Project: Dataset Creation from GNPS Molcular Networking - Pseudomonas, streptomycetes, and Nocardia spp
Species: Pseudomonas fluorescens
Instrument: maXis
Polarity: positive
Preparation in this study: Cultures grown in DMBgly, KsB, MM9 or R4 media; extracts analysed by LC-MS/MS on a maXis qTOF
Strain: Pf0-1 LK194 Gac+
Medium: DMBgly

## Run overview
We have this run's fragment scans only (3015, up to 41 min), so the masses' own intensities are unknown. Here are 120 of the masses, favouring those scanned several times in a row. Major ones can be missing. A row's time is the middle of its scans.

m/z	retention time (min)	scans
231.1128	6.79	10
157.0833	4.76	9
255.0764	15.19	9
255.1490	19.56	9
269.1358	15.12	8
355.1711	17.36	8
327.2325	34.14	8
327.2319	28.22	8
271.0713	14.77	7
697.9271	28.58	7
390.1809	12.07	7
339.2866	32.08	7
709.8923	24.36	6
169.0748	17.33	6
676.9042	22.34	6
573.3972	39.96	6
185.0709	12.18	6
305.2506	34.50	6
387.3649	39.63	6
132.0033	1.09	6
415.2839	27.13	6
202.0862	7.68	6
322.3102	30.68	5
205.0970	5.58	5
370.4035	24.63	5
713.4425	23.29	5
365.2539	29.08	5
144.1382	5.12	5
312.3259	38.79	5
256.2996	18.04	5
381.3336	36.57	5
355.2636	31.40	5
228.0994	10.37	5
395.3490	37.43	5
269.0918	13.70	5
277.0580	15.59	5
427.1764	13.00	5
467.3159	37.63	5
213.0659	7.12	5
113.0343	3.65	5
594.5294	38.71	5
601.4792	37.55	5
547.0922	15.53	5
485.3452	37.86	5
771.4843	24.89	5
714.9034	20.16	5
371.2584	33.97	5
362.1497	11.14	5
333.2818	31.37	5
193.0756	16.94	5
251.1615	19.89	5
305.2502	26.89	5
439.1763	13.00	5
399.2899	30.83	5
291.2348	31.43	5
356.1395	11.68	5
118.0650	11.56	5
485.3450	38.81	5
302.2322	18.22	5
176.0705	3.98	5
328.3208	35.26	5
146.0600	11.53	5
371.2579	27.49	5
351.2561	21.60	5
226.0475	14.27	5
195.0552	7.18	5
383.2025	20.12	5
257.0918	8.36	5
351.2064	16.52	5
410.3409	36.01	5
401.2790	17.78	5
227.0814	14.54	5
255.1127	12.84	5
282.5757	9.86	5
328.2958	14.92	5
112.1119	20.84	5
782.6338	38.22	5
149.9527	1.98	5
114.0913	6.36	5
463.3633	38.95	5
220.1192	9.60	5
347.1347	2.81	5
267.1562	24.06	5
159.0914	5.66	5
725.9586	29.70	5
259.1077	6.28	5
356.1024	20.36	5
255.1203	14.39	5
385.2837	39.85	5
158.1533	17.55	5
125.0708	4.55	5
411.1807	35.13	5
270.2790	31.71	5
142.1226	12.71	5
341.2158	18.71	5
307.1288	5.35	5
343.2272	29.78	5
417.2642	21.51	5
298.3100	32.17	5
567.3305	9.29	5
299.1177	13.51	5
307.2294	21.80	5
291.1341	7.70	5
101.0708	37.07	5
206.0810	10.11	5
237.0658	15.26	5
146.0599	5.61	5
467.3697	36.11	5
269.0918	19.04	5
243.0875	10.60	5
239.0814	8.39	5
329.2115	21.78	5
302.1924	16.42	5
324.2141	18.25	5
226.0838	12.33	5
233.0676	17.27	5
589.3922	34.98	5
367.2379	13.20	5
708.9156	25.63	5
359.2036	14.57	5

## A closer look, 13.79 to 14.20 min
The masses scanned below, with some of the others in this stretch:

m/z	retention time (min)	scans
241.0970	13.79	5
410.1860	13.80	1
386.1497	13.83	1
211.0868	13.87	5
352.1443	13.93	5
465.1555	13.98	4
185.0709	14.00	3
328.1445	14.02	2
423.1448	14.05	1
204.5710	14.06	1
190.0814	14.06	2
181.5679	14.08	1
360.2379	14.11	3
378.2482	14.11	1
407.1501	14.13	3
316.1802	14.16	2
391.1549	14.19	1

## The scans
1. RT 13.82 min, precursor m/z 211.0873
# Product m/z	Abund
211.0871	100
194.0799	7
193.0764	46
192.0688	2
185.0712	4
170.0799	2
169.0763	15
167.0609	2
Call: Fragments: 193.0764 C13H9N2+, 185.0712 C11H9N2O+, 169.0763 C11H9N2+, 167.0609 C11H7N2+. Composition C13H11N2O+; not identified further. Possibly formed in the source.

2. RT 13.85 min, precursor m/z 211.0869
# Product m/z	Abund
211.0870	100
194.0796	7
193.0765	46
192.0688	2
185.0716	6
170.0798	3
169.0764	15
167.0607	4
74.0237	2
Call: Composition C13H11N2O+; not identified further. Possibly formed in the source.

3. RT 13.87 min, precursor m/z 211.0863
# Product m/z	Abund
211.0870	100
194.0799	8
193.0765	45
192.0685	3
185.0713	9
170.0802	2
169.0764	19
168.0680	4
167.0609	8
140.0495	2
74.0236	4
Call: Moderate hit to 1-acetyl beta carboline, CC(=O)c1nccc2c1[nH]c1ccccc12; C13H10N2O as [M+H]+. The formula is firmer than the structure.

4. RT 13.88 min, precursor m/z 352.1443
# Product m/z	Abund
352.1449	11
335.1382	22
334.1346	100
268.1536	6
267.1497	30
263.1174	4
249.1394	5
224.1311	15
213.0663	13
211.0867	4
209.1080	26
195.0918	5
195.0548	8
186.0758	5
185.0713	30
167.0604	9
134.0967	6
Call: Ion C23H18N3O+, likely [M+H]+ of C23H17N3O; structure open. Class: Harmala alkaloids.

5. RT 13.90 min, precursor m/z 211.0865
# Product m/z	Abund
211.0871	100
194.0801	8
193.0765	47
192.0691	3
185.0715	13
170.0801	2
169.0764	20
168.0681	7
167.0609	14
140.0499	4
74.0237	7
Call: Composition C13H11N2O+; not identified further. Possibly formed in the source.

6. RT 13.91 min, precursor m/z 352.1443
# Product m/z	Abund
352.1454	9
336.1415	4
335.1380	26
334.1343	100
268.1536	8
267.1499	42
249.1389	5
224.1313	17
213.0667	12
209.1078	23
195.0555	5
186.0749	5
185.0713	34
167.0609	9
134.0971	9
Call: Ion C23H18N3O+, likely [M+H]+ of C23H17N3O; structure open. Class: Harmala alkaloids.

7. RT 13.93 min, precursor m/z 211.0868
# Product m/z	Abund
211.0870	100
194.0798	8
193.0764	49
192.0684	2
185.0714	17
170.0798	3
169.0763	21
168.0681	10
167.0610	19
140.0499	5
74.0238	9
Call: Composition C13H11N2O+; not identified further. Class: Harmala alkaloids. Possibly formed in the source.

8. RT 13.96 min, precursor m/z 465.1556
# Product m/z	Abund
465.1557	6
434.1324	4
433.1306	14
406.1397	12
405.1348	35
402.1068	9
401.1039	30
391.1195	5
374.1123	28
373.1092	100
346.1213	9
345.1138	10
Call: Precursor loses CH4O to 433.1306, C2H4O2 to 405.1348. Fragment formulas: 433.1306 C26H17N4O3+, 405.1348 C25H17N4O2+, 401.1039 C25H13N4O2+, 373.1092 C24H13N4O+. Best ion formula, uncertain: C27H21N4O4+.

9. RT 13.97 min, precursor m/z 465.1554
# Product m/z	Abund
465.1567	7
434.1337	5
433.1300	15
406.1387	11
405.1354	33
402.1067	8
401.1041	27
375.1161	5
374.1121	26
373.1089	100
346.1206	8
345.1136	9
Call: Precursor loses CH4O to 433.1300, C2H4O2 to 405.1354. Best ion formula, uncertain: C27H21N4O4+.

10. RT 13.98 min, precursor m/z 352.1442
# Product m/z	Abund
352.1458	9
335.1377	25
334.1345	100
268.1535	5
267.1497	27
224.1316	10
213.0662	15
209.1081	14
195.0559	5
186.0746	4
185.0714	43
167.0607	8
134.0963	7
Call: Ion C23H18N3O+, likely [M+H]+ of C23H17N3O; structure open. Class: Harmala alkaloids.

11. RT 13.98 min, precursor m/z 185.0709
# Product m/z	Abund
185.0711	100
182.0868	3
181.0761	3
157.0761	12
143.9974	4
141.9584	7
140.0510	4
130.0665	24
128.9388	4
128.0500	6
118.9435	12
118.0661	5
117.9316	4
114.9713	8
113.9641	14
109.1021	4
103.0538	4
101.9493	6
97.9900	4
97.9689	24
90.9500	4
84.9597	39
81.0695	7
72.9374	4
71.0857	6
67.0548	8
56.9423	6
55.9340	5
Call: Precursor loses CO to 157.0761. Fragments: 157.0761 C10H9N2+, 128.0500 C9H6N+, 118.0661 C8H8N+. Best ion formula, uncertain: C11H9N2O+.

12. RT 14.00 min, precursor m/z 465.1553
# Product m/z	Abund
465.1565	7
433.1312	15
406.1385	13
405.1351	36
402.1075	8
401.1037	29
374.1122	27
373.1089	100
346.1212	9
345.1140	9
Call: Precursor loses CH4O to 433.1312, C2H4O2 to 405.1351. Assigned product ions: 433.1312 C26H17N4O3+, 405.1351 C25H17N4O2+, 401.1037 C25H13N4O2+, 373.1089 C24H13N4O+. Best ion formula, uncertain: C27H21N4O4+.

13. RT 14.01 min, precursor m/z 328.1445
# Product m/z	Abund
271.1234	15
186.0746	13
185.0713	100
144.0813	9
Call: By mass alone: 144.0813 C10H10N+. Tentative formulas, best first: C21H18N3O+ 0.47; C18H19FN3O2+ 0.43. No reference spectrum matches.

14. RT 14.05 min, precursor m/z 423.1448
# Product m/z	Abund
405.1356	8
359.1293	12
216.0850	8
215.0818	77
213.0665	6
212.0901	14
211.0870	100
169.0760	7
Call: Precursor loses CH2O2 + H2O to 359.1293. Tentative formulas, best first: C25H19N4O3+ 0.73. Top candidate: [M+H]+ of C25H18N4O3. Assuming C25H19N4O3+: peaks explained: 215.0818 C12H11N2O2+, 211.0870 C13H11N2O+. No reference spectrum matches.

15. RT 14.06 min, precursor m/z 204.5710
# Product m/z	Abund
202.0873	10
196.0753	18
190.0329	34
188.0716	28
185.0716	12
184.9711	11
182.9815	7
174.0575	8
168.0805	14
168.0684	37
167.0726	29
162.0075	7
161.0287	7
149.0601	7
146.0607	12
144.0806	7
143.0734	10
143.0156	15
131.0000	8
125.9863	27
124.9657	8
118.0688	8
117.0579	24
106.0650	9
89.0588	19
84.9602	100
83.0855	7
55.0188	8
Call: No confident formula. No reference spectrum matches.

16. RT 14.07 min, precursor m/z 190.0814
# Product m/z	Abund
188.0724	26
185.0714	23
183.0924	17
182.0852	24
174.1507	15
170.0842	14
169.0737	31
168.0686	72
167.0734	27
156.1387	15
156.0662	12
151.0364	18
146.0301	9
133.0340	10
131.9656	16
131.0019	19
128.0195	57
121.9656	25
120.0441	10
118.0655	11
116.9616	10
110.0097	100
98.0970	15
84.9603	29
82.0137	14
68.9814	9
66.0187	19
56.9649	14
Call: No confident formula. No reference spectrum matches.

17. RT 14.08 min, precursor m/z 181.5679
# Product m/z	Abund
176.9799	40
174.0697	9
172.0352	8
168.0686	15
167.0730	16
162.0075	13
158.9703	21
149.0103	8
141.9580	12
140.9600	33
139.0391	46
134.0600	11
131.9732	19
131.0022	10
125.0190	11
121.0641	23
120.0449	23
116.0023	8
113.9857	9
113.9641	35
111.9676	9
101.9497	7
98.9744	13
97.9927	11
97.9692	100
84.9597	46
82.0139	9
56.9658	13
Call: No confident formula. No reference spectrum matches.

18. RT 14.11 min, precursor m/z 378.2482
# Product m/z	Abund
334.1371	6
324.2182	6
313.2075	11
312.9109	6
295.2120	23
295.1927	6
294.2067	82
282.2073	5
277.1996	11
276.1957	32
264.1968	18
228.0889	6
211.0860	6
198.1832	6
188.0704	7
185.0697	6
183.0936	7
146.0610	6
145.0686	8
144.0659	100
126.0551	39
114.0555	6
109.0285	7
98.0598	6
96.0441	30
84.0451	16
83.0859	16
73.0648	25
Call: Best ion formula, uncertain: C18H36NO7+.
Chance of each structure for C18H35NO7 [M+H]+:
- CCCCCCCCCC(O)CC(=O)NC(C=O)C(O)C(O)C(O)CO 0.08
- CCCCCCCCCC(O)CC(=O)NC1C(O)OC(CO)C(O)C1O (in silico) 0.05
- CCCCCCCCCCC(O)C(=O)NC1C(O)OC(CO)C(O)C1O (in silico) 0.03
- not listed 0.84

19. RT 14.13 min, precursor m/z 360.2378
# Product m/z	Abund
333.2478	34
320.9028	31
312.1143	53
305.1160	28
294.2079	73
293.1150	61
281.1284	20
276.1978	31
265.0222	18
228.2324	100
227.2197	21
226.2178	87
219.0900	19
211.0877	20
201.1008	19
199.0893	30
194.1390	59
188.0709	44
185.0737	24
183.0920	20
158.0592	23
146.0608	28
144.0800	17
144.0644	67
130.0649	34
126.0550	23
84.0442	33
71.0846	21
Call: Best ion formula, uncertain: C18H34NO6+. This ion alone may not settle the call.

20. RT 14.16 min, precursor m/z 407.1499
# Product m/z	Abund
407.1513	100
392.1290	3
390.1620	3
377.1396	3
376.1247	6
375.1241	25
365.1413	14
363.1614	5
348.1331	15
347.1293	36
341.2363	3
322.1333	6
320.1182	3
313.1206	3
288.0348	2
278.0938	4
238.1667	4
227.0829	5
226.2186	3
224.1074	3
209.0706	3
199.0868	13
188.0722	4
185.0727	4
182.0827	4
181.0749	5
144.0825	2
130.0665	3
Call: Precursor loses CH4O to 375.1241, C2H2O to 365.1413, CO2 to 363.1614, C2H4O2 to 347.1293. Ion C25H19N4O2+, likely [M+H]+ of C25H18N4O2; structure open.

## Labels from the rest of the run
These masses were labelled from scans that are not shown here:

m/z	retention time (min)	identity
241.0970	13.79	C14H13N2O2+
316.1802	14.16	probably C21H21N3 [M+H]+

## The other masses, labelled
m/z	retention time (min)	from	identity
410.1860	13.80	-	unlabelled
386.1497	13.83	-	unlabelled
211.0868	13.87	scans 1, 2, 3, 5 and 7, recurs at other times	tentatively 1-acetyl beta carboline or an isomer, C13H10N2O [M+H]+ (perhaps background, or a peak's tail)
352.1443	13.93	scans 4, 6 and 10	probably C23H17N3O [M+H]+
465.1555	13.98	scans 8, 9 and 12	tentatively C27H21N4O4+
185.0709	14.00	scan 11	tentatively C11H9N2O+
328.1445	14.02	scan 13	unlabelled
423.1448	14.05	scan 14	unlabelled
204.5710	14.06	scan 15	unlabelled
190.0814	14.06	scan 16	unlabelled
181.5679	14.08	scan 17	unlabelled
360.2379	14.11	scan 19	tentatively C18H34NO6+
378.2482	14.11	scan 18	tentatively C18H36NO7+
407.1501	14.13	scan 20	probably C25H18N4O2 [M+H]+
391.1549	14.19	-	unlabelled